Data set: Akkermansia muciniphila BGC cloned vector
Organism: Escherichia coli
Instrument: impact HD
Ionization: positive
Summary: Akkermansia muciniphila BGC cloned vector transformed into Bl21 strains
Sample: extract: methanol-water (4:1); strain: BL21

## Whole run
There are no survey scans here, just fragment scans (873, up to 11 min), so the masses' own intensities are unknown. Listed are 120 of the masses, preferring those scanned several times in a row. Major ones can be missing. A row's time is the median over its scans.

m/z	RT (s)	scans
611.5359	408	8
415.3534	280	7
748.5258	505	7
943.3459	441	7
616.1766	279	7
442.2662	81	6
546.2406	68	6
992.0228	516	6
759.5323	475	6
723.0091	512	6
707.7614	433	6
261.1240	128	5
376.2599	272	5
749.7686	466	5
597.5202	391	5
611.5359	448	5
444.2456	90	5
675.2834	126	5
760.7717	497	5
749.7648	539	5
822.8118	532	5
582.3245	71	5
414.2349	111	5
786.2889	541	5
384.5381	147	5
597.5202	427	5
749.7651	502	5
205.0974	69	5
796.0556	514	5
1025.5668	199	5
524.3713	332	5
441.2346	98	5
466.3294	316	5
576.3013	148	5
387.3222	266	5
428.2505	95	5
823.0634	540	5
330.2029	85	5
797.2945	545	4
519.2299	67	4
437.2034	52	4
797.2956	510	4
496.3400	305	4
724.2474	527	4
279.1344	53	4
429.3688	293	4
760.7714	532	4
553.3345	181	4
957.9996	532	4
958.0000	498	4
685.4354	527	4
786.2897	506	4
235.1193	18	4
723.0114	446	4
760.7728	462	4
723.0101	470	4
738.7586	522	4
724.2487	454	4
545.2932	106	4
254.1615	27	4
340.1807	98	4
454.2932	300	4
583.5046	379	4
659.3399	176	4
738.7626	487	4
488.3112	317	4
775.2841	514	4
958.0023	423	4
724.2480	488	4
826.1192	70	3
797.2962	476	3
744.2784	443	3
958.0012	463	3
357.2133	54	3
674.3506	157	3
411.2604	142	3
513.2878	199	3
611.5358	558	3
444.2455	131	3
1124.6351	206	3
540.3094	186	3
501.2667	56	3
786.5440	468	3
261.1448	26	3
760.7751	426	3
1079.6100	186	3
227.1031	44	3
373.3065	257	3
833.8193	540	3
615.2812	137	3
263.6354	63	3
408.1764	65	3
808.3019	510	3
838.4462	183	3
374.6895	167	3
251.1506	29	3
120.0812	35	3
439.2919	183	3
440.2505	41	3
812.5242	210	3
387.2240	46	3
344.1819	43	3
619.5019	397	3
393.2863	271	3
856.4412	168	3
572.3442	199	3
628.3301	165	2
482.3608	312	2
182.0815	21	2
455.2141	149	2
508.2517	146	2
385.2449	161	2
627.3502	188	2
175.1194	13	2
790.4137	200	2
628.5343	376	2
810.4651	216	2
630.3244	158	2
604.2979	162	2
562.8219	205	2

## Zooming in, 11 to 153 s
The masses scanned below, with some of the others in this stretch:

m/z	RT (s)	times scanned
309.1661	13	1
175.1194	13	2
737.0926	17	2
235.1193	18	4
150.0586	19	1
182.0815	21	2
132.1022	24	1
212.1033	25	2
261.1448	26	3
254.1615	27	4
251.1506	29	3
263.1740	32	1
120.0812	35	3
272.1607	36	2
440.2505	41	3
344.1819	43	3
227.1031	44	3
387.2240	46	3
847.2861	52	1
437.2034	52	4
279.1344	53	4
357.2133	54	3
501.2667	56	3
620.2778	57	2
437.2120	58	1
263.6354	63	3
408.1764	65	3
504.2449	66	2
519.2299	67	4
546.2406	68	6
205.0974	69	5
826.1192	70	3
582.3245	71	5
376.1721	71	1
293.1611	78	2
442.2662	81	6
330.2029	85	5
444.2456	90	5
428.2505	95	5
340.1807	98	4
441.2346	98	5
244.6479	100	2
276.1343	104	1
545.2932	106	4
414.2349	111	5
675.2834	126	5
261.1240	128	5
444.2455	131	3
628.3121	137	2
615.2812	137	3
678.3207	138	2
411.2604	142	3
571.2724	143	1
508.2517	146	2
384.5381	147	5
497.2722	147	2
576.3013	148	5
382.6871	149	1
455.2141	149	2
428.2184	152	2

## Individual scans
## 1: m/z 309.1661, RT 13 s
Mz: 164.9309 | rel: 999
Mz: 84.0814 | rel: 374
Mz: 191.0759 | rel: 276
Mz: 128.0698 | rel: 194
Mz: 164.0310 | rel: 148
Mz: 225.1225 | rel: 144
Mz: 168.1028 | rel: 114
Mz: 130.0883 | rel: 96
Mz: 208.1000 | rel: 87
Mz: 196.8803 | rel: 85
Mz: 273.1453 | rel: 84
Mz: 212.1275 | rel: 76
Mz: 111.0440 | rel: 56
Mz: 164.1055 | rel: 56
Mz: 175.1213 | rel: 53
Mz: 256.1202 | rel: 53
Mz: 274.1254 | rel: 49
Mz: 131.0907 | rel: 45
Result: Composition C12H25N2O7+; not identified further. A better scan would help confirm this. Some main peaks are unassigned, so the spectrum may be mixed.

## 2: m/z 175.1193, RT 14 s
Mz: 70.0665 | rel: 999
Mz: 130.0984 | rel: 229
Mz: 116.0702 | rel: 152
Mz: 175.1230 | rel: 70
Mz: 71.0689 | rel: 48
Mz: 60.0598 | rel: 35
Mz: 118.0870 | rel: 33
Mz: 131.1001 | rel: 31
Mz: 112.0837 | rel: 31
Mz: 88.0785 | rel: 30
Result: Likely Arginine, NC(N)=NCCCC(N)C(=O)O (C6H14N4O2, [M+H]+).

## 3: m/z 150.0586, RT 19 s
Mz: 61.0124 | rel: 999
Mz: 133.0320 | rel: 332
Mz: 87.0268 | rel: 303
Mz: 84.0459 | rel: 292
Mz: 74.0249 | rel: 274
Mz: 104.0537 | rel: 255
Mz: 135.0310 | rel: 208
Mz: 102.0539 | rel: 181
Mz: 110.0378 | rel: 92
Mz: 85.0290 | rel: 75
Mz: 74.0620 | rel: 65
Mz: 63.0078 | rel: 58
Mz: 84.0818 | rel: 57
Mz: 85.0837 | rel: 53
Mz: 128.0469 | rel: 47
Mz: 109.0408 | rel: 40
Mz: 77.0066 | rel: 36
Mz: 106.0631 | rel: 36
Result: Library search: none. Formula: undetermined. Mass differences fit NH3 to 133.0320, CH2O2 to 104.0537.

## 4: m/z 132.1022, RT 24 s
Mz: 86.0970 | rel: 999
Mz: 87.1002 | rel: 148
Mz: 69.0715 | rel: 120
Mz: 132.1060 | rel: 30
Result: [M+H]+ of C6H13NO2; a weak lead is Leucine, CC(C)CC(N)C(=O)O or something close to it.
Assigned peaks:
  m/z 86.0970 C5H12N+ (CH2O2 lost)

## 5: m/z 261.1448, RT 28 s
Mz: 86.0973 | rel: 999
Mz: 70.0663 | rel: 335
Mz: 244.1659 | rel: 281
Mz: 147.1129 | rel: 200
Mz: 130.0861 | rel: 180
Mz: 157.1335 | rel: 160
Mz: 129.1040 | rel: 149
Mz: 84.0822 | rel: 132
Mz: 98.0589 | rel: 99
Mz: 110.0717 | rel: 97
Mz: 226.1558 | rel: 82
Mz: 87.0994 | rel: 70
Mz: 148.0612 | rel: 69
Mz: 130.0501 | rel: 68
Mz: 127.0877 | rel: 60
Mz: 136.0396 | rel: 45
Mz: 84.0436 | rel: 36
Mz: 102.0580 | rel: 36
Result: Ion C11H21N2O5+, likely [M+H]+ of C11H20N2O5; structure open. A better scan would help confirm this.
Possible structures for C11H20N2O5 [M+H]+ (probability):
  Leu-Glu, CC(C)CC(N)C(=O)NC(CCC(=O)O)C(=O)O, p=7%
  Isoleucylglutamate, CCC(C)C(N)C(=O)NC(CCC(=O)O)C(=O)O, p=3%
  something else, p=90%
Assigned peaks:
  m/z 70.0663 C4H8N+ (C7H13NO5 lost)
  m/z 86.0973 C5H12N+ (C6H9NO5 lost)
  m/z 127.0877 C6H11N2O+ (C5H10O4 lost)
  m/z 130.0501 C5H8NO3+ (C6H13NO2 lost)
  m/z 130.0861 C6H12NO2+ (C5H9NO3 lost)
  m/z 136.0396 C7H6NO2+
  m/z 147.1129 C6H15N2O2+ (C5H6O3 lost)
  m/z 148.0612 C5H10NO4+ (C6H11NO lost)
  m/z 157.1335 C8H17N2O+ (C3H4O4 lost)

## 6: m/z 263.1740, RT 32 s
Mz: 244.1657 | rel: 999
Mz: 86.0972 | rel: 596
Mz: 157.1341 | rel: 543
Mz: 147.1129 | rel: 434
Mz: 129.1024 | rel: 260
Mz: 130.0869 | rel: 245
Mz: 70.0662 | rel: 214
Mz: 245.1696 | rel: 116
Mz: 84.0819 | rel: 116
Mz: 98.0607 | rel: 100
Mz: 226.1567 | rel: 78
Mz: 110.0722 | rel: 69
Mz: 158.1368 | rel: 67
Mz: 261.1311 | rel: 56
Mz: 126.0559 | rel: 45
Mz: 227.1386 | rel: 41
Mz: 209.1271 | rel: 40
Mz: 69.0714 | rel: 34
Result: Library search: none. Formula: undetermined. Low-mass fragments fit 157.1341 C8H17N2O+, 147.1129 C6H15N2O2+, 130.0869 C6H12NO2+, 129.1024 C6H13N2O+, 98.0607 C5H8NO+, 86.0972 C5H12N+.

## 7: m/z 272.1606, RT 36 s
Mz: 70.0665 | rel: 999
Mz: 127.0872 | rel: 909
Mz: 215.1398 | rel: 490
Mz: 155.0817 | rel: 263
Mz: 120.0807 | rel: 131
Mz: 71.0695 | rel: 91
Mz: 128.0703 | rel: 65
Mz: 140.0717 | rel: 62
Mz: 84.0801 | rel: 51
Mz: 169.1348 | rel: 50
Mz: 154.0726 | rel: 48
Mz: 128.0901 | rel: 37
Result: Composition C12H22N3O4+; not identified further. Likely class: Polypeptides.
Assigned peaks:
  m/z 84.0801 C5H10N+ (C7H12N2O4 lost)
  m/z 120.0807 C8H10N+ (C4H12N2O4 lost)
  m/z 127.0872 C6H11N2O+ (C6H11NO3 lost)
  m/z 128.0703 C6H10NO2+ (C6H12N2O2 lost)
  m/z 140.0717 C7H10NO2+ (C5H12N2O2 lost)
  m/z 155.0817 C7H11N2O2+ (C5H11NO2 lost)
  m/z 169.1348 C9H17N2O+ (C3H5NO3 lost)
  m/z 215.1398 C10H19N2O3+ (C2H3NO lost)

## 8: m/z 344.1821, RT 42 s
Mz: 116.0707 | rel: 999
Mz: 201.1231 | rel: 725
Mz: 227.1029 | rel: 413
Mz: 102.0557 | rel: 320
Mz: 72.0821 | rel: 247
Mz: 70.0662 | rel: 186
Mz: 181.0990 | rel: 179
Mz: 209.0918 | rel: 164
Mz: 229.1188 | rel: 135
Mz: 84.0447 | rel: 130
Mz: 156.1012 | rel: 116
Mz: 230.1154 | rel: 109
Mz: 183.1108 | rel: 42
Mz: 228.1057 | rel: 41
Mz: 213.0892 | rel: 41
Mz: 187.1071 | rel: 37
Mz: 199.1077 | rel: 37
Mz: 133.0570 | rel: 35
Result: [M+H]+ of C15H25N3O6; a weak lead is Glu-Val-Pro, CC(C)C(NC(=O)C(N)CCC(=O)O)C(=O)N1CCCC1C(=O)O or something close to it.
Assigned peaks:
  m/z 70.0662 C4H8N+
  m/z 84.0447 C4H6NO+
  m/z 102.0557 C4H8NO2+
  m/z 116.0707 C5H10NO2+
  m/z 201.1231 C9H17N2O3+ (C6H9NO3 lost)
  m/z 209.0918 C10H13N2O3+ (C5H13NO3 lost)
  m/z 227.1029 C10H15N2O4+ (C5H11NO2 lost)
  m/z 229.1188 C10H17N2O4+ (C5H9NO2 lost)

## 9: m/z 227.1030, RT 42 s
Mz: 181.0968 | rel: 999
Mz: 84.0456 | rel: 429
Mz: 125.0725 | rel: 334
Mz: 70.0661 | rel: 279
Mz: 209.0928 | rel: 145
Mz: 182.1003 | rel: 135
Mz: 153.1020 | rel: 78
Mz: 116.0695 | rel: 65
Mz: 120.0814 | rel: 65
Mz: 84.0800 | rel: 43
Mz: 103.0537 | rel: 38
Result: [M+H]+ of C10H14N2O4; a weak lead is Cyclo(Pro-Glu), O=C(O)CCC1NC(=O)C2CCCN2C1=O or something close to it. A better scan would help confirm this.
Assigned peaks:
  m/z 70.0661 C4H8N+ (C6H7NO4 lost)
  m/z 84.0456 C4H6NO+ (C6H9NO3 lost)
  m/z 84.0800 C5H10N+ (C5H5NO4 lost)
  m/z 120.0814 C8H10N+ (C2H5NO4 lost)
  m/z 153.1020 C8H13N2O+ (C2H2O3 lost)
  m/z 181.0968 C9H13N2O2+ (CH2O2 lost)
  m/z 209.0928 C10H13N2O3+ (H2O lost)

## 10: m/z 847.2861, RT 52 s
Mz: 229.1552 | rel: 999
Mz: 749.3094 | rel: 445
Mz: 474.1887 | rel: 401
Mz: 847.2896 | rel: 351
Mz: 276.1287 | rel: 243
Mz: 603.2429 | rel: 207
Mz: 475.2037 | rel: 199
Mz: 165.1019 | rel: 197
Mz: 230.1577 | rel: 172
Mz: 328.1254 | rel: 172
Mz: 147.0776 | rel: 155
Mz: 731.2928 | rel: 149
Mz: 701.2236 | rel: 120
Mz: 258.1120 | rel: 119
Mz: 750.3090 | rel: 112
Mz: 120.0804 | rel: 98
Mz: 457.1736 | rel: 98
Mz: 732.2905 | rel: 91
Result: Ion C32H48N8O17P+, likely [M+H]+ of C32H47N8O17P; structure open. A better scan would help confirm this.
Possible structures for C32H47N8O17P [M+H]+ (probability):
  NC(=O)CCC(NC(=O)C(CCC(=O)O)NC(=O)C(CCC(=O)O)NC(=O)C(COP(=O)(O)O)NC(=O)C(CCC(N)=O)NC(=O)C(N)Cc1ccccc1)C(=O)O (in silico), p=10%
  something else, p=90%
Assigned peaks:
  m/z 120.0804 C8H10N+
  m/z 147.0776 C5H11N2O3+
  m/z 847.2896 C32H48N8O17P+ precursor

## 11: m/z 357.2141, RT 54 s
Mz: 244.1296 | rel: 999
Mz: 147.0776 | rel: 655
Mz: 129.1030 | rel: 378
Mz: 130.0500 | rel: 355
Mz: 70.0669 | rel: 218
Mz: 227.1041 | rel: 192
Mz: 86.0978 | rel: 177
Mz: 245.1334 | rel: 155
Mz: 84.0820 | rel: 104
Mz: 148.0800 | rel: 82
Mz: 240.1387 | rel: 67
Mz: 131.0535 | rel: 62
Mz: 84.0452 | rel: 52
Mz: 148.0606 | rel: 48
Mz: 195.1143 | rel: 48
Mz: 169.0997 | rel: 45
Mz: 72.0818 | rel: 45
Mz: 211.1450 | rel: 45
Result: [M+H]+ of C16H28N4O5; a weak lead is Ile-Pro-Gln, CCC(C)C(N)C(=O)N1CCCC1C(=O)NC(CCC(N)=O)C(=O)O or something close to it.
Possible structures for C16H28N4O5 [M+H]+ (probability):
  Ile-Pro-Gln, CCC(C)C(N)C(=O)N1CCCC1C(=O)NC(CCC(N)=O)C(=O)O, p=38%
  Leu-Pro-Gln, CC(C)CC(N)C(=O)N1CCCC1C(=O)NC(CCC(N)=O)C(=O)O, p=20%
  something else, p=42%
Assigned peaks:
  m/z 72.0818 C4H10N+
  m/z 84.0452 C4H6NO+
  m/z 129.1030 C6H13N2O+
  m/z 130.0500 C5H8NO3+
  m/z 147.0776 C5H11N2O3+
  m/z 148.0606 C5H10NO4+
  m/z 195.1143 C10H15N2O2+ (C6H14N2O3 lost)
  m/z 211.1450 C11H19N2O2+ (C5H10N2O3 lost)
  m/z 227.1041 C10H15N2O4+ (C6H14N2O lost)
  m/z 244.1296 C10H18N3O4+ (C6H11NO lost)

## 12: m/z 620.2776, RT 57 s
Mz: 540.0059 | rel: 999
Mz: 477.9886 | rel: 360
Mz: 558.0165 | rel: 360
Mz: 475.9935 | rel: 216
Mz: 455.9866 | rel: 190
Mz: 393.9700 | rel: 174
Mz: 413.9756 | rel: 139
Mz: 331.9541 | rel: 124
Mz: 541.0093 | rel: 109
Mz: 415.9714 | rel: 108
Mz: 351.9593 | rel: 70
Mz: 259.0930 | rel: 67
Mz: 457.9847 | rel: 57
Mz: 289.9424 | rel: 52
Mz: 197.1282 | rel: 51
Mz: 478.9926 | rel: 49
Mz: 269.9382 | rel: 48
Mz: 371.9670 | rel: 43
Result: Composition C25H42N5O13+; not identified further. A better scan would help confirm this. Some main peaks are unassigned, so the spectrum may be mixed.

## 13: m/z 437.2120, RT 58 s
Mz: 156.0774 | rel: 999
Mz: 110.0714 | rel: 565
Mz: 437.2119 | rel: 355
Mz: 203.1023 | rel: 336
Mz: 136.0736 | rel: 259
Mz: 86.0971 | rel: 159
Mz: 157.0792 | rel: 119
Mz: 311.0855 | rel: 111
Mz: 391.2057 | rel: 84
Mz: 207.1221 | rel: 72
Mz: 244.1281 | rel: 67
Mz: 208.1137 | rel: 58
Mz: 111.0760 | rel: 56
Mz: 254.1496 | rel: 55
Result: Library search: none. Formula: undetermined. Low-mass fragments fit 156.0774 C6H10N3O2+, 110.0714 C5H8N3+, 86.0971 C5H12N+.

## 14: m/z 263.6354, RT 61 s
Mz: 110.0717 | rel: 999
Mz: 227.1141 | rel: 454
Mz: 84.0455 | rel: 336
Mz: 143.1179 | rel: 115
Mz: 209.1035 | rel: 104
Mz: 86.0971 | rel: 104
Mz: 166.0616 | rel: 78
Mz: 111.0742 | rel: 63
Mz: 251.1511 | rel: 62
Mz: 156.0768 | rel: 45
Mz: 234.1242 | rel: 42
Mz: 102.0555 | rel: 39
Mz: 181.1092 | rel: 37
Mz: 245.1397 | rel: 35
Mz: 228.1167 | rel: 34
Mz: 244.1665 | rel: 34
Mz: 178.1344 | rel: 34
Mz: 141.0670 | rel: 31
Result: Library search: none. Formula: undetermined.

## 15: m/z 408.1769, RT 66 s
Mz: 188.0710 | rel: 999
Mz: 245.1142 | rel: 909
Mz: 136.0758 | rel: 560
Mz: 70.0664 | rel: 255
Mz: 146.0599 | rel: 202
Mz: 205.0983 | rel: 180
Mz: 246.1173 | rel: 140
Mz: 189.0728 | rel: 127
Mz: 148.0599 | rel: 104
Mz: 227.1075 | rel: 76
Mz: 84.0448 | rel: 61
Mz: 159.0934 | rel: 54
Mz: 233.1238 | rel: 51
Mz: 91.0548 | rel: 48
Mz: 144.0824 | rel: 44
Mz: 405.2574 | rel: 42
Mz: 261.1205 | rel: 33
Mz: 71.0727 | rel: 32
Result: [M+H]+ of C19H25N3O7; a weak lead is Tyr-Pro-Glu, NC(Cc1ccc(O)cc1)C(=O)N1CCCC1C(=O)NC(CCC(=O)O)C(=O)O or something close to it.
Possible structures for C19H25N3O7 [M+H]+ (probability):
  Tyr-Pro-Glu, NC(Cc1ccc(O)cc1)C(=O)N1CCCC1C(=O)NC(CCC(=O)O)C(=O)O, p=41%
  something else, p=59%
Assigned peaks:
  m/z 84.0448 C4H6NO+
  m/z 91.0548 C7H7+
  m/z 136.0758 C8H10NO+
  m/z 146.0599 C9H8NO+
  m/z 148.0599 C5H10NO4+
  m/z 188.0710 C11H10NO2+
  m/z 205.0983 C11H13N2O2+
  m/z 227.1075 C15H15O2+ (C4H11N3O5 lost)
  m/z 245.1142 C10H17N2O5+ (C9H9NO2 lost)

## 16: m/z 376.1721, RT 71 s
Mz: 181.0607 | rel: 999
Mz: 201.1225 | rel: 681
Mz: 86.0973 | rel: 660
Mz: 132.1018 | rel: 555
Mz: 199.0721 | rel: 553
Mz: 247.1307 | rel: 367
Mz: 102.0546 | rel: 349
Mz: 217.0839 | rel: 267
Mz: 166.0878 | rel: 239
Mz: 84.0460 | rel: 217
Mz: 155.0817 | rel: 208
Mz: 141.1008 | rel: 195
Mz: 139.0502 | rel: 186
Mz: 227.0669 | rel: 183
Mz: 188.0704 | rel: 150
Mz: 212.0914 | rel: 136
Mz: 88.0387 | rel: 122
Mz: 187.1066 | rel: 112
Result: [M+H]+ of C15H25N3O8; a weak lead is Glu-Asp-Leu, CC(C)CC(NC(=O)C(CC(=O)O)NC(=O)C(N)CCC(=O)O)C(=O)O or something close to it. Likely class: Polypeptides.
Possible structures for C15H25N3O8 [M+H]+ (probability):
  Glu-Asp-Leu, CC(C)CC(NC(=O)C(CC(=O)O)NC(=O)C(N)CCC(=O)O)C(=O)O, p=18%
  Glu-Asp-Ile, CCC(C)C(NC(=O)C(CC(=O)O)NC(=O)C(N)CCC(=O)O)C(=O)O, p=8%
  something else, p=74%
Assigned peaks:
  m/z 86.0973 C5H12N+
  m/z 88.0387 C3H6NO2+
  m/z 102.0546 C4H8NO2+
  m/z 132.1018 C6H14NO2+
  m/z 139.0502 C6H7N2O2+
  m/z 155.0817 C7H11N2O2+
  m/z 181.0607 C8H9N2O3+ (C7H17NO5 lost)
  m/z 188.0704 C11H10NO2+
  m/z 199.0721 C8H11N2O4+ (C7H15NO4 lost)
  m/z 212.0914 C10H14NO4+ (C5H12N2O4 lost)
  m/z 227.0669 C9H11N2O5+ (C6H15NO3 lost)

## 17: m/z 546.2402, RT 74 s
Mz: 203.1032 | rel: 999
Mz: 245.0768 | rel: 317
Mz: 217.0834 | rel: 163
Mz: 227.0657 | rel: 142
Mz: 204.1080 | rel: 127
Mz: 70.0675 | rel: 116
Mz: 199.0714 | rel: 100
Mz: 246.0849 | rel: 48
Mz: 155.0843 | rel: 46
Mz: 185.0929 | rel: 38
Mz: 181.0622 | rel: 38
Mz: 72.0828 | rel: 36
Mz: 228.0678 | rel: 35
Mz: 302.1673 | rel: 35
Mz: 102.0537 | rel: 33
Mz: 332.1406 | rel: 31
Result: Ion C22H36N5O11+, likely [M+H]+ of C22H35N5O11; structure open.
Possible structures for C22H35N5O11 [M+H]+ (probability):
  CC(C)C(NC(=O)C(CCC(=O)O)NC(=O)C(N)CC(=O)O)C(=O)N1CCCC1C(=O)NC(CO)C(=O)O (in silico), p=13%
  CC(C)C(NC(=O)C(CC(=O)O)NC(=O)C(N)CCC(=O)O)C(=O)N1CCCC1C(=O)NC(CO)C(=O)O (in silico), p=4%
  something else, p=83%
Assigned peaks:
  m/z 199.0714 C8H11N2O4+
  m/z 203.1032 C8H15N2O4+
  m/z 217.0834 C8H13N2O5+
  m/z 227.0657 C7H9N5O4+•
  m/z 245.0768 C9H13N2O6+
  m/z 246.0849 C7H12N5O5+

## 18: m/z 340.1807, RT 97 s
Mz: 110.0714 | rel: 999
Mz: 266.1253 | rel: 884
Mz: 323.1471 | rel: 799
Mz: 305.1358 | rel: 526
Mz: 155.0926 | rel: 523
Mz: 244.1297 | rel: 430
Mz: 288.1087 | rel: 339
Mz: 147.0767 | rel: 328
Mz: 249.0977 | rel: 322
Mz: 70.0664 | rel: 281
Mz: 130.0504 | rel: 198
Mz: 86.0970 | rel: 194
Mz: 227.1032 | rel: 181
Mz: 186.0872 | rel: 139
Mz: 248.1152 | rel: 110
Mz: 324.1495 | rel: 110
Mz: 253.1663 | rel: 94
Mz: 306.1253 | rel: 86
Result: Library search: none. Formula: undetermined. Low-mass fragments fit 155.0926 C6H11N4O+, 130.0504 C5H8NO3+, 110.0714 C5H8N3+, 86.0970 C5H12N+.

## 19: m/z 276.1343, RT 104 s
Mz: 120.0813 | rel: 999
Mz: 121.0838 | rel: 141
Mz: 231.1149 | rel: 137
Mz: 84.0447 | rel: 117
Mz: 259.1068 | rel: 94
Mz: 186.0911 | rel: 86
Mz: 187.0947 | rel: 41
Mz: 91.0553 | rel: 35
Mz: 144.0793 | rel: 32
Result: [M+H]+ of C14H17N3O3; a weak lead is Cyclo(S-Phe-S-Gln), NC(=O)CCC1NC(=O)C(Cc2ccccc2)NC1=O or something close to it.
Assigned peaks:
  m/z 84.0447 C4H6NO+ (C10H12N2O2 lost)
  m/z 120.0813 C8H10N+ (C6H8N2O3 lost)
  m/z 186.0911 C12H12NO+ (C2H6N2O2 lost)

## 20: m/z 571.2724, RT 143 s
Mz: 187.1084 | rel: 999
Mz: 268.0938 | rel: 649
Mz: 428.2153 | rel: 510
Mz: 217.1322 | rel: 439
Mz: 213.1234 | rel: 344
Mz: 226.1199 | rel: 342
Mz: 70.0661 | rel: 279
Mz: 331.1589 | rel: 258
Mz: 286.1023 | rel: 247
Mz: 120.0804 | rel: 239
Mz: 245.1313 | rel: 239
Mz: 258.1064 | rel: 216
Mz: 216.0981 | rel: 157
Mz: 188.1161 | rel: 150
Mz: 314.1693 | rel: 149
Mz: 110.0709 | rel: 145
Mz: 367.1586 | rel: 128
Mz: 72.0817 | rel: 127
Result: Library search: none. Formula: undetermined. Low-mass fragments fit 110.0709 C5H8N3+.

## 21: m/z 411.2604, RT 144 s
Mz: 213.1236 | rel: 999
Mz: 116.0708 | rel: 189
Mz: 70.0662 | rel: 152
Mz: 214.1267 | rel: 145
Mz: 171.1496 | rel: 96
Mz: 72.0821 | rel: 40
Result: [M+H]+ of C20H34N4O5; probably CC(C)C(N)C(=O)NC(C(=O)N1CCCC1C(=O)N1CCCC1C(=O)O)C(C)C or a near isomer.
Assigned peaks:
  m/z 70.0662 C4H8N+
  m/z 116.0708 C5H10NO2+
  m/z 171.1496 C9H19N2O+
  m/z 213.1236 C10H17N2O3+ (C10H18N2O2 lost)

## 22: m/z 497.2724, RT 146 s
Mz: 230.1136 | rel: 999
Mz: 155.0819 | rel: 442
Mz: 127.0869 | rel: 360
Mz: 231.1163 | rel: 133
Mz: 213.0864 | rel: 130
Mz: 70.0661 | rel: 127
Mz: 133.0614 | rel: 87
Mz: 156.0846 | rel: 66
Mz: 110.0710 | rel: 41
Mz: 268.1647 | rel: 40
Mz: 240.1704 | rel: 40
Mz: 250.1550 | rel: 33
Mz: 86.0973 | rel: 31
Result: [M+H]+ of C22H36N6O7; a weak lead is CCC(C)C(NC(=O)C1CCCN1C(=O)CN)C(=O)N1CCCC1C(=O)NC(CC(N)=O)C(=O)O or something close to it.
Assigned peaks:
  m/z 70.0661 C4H8N+
  m/z 110.0710 C5H8N3+
  m/z 127.0869 C6H11N2O+
  m/z 133.0614 C4H9N2O3+
  m/z 155.0819 C7H11N2O2+
  m/z 213.0864 C7H11N5O3+•
  m/z 230.1136 C9H16N3O4+
  m/z 240.1704 C12H22N3O2+

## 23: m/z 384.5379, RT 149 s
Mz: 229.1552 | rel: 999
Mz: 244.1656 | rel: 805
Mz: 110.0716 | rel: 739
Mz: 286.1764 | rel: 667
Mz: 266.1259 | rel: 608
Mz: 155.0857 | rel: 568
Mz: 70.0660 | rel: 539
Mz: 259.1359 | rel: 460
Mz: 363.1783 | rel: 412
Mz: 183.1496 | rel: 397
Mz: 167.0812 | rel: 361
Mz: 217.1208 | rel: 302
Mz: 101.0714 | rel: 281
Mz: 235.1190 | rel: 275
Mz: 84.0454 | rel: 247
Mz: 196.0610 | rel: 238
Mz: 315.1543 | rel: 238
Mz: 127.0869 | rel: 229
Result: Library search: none. Formula: undetermined. Low-mass fragments fit 155.0857 C12H11+, 127.0869 C6H11N2O+, 110.0716 C5H8N3+, 101.0714 C4H9N2O+.

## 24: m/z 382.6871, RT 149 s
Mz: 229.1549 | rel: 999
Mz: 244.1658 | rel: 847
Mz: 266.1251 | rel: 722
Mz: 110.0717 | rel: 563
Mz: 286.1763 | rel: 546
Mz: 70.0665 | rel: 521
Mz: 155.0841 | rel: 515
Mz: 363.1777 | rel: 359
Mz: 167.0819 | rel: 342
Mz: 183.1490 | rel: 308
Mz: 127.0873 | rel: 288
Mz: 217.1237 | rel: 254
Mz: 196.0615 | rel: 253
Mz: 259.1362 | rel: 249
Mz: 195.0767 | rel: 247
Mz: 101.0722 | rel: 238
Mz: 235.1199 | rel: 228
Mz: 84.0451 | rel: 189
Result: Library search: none. Formula: undetermined. Low-mass fragments fit 167.0819 C8H11N2O2+, 127.0873 C6H11N2O+, 110.0717 C5H8N3+, 84.0451 C4H6NO+.

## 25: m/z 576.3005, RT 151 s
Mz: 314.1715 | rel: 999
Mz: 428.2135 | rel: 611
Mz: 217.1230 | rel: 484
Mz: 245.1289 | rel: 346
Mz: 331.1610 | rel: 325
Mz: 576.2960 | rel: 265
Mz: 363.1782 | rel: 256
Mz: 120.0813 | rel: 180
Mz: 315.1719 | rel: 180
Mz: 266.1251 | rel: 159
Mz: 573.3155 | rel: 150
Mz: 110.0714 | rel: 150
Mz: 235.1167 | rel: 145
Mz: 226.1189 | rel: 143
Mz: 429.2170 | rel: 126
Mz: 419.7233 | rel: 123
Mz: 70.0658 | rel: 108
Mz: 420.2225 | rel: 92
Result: Ion formula probably C23H42N7O10+. The call may need more than this one scan.
Assigned peaks:
  m/z 70.0658 C4H8N+
  m/z 110.0714 C5H8N3+
  m/z 120.0813 C8H10N+
  m/z 217.1230 C14H17O2+
  m/z 226.1189 C10H16N3O3+
  m/z 245.1289 C14H17N2O2+
  m/z 314.1715 C14H24N3O5+
  m/z 363.1782 C15H27N2O8+
  m/z 428.2135 C18H30N5O7+ (C5H12N2O3 lost)
  m/z 576.2960 C23H42N7O10+ precursor

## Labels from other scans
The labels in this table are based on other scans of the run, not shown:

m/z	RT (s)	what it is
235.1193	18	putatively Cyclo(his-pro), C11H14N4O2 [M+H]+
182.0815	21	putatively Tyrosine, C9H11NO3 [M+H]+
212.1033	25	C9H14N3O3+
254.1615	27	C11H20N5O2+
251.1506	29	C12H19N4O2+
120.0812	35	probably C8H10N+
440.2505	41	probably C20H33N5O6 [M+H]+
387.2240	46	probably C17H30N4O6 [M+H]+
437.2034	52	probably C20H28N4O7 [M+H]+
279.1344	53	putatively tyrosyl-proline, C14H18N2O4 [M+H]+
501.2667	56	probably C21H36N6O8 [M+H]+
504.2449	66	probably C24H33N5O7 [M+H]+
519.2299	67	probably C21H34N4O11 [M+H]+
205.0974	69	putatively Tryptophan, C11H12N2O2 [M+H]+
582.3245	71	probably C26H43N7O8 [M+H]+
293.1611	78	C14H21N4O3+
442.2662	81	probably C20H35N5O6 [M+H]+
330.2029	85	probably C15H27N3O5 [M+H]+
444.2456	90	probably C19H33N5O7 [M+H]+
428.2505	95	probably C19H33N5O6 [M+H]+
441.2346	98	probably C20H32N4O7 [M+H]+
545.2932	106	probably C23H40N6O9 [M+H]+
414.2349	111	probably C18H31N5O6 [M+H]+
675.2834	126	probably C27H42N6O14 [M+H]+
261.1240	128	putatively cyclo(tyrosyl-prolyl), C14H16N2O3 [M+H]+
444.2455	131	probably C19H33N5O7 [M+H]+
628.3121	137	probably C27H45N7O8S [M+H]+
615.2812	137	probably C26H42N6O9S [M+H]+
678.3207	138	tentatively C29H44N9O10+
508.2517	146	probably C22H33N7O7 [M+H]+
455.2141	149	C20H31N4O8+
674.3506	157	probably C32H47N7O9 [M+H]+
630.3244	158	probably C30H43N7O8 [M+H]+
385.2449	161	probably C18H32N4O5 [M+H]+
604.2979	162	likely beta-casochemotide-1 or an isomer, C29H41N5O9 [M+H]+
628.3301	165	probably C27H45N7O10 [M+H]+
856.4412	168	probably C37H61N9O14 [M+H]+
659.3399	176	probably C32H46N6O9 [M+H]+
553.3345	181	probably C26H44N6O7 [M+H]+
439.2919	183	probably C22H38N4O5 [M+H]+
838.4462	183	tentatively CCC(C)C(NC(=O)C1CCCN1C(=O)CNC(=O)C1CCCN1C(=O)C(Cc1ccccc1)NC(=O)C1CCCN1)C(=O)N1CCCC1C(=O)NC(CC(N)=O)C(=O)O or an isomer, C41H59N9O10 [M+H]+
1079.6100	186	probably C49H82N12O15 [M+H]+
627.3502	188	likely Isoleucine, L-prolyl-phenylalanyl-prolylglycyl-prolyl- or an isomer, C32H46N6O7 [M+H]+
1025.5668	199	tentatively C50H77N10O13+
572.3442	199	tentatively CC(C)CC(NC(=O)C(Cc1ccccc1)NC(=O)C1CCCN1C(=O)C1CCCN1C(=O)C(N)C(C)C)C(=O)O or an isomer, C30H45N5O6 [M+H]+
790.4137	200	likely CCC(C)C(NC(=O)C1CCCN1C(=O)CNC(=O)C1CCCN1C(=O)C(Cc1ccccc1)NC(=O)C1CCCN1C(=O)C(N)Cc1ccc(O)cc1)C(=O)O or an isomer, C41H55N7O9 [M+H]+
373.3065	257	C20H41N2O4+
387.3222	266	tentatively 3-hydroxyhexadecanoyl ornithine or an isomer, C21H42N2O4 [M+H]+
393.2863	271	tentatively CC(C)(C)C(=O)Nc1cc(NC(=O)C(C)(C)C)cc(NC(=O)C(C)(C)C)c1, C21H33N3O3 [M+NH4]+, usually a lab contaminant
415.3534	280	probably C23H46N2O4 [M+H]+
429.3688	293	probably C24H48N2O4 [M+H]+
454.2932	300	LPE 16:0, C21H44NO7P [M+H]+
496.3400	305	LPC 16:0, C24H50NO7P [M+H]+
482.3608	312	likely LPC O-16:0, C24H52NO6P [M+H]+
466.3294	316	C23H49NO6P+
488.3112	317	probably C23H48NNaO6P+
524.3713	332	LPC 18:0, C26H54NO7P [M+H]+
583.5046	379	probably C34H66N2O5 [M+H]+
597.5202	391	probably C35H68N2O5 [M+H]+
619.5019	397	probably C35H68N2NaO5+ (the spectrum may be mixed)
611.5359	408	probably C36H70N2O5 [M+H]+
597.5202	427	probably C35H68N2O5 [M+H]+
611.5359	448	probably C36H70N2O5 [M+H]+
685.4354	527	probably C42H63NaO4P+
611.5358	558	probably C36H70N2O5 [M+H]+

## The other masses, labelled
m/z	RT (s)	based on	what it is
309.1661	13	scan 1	probably C12H25N2O7+ (the spectrum may be mixed)
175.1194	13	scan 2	likely Arginine, C6H14N4O2 [M+H]+
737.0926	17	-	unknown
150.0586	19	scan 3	unknown
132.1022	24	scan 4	tentatively Leucine or an isomer, C6H13NO2 [M+H]+
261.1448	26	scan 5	probably C11H20N2O5 [M+H]+
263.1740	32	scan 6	unknown
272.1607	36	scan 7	C12H22N3O4+
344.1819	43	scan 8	tentatively Glu-Val-Pro or an isomer, C15H25N3O6 [M+H]+
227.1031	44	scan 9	tentatively Cyclo(Pro-Glu) or an isomer, C10H14N2O4 [M+H]+
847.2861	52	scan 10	probably C32H47N8O17P [M+H]+
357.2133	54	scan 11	tentatively Ile-Pro-Gln or an isomer, C16H28N4O5 [M+H]+
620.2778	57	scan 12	probably C25H42N5O13+ (the spectrum may be mixed)
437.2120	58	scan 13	unknown
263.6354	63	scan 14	unknown
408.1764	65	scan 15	tentatively Tyr-Pro-Glu or an isomer, C19H25N3O7 [M+H]+
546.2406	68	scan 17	probably C22H35N5O11 [M+H]+
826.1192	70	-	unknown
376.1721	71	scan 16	tentatively Glu-Asp-Leu or an isomer, C15H25N3O8 [M+H]+
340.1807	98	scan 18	unknown
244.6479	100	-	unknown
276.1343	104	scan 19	tentatively Cyclo(S-Phe-S-Gln) or an isomer, C14H17N3O3 [M+H]+
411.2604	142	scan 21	likely CC(C)C(N)C(=O)NC(C(=O)N1CCCC1C(=O)N1CCCC1C(=O)O)C(C)C or an isomer, C20H34N4O5 [M+H]+
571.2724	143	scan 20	unknown
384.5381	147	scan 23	unknown
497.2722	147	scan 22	tentatively CCC(C)C(NC(=O)C1CCCN1C(=O)CN)C(=O)N1CCCC1C(=O)NC(CC(N)=O)C(=O)O or an isomer, C22H36N6O7 [M+H]+
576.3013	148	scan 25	tentatively C23H42N7O10+
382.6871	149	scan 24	unknown
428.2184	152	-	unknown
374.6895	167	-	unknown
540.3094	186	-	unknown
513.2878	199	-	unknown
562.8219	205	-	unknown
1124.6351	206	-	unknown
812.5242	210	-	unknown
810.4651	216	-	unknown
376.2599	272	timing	probably [M+H]+ of the molecule that gives 393.2863 (C21H33N3O3), usually a lab contaminant
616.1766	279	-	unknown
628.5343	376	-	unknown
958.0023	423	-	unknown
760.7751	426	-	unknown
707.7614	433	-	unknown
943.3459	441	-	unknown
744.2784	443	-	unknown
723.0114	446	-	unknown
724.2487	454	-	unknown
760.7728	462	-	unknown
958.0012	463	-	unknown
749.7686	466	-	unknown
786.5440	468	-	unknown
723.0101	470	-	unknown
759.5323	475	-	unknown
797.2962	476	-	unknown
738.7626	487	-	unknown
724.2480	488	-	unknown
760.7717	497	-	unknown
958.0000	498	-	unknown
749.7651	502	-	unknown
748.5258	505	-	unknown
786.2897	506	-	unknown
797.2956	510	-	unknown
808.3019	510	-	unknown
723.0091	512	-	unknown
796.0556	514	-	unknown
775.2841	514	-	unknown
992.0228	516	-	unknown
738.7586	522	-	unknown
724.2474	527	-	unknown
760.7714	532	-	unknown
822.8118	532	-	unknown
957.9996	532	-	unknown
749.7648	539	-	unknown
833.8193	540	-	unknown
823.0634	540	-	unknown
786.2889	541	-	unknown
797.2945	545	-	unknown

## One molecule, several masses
- At 271 s, 2 masses probably come from one molecule, tentatively CC(C)(C)C(=O)Nc1cc(NC(=O)C(C)(C)C)cc(NC(=O)C(C)(C)C)c1 (C21H33N3O3), usually a lab contaminant: 393.2863 [M+NH4]+ and 376.2599 [M+H]+.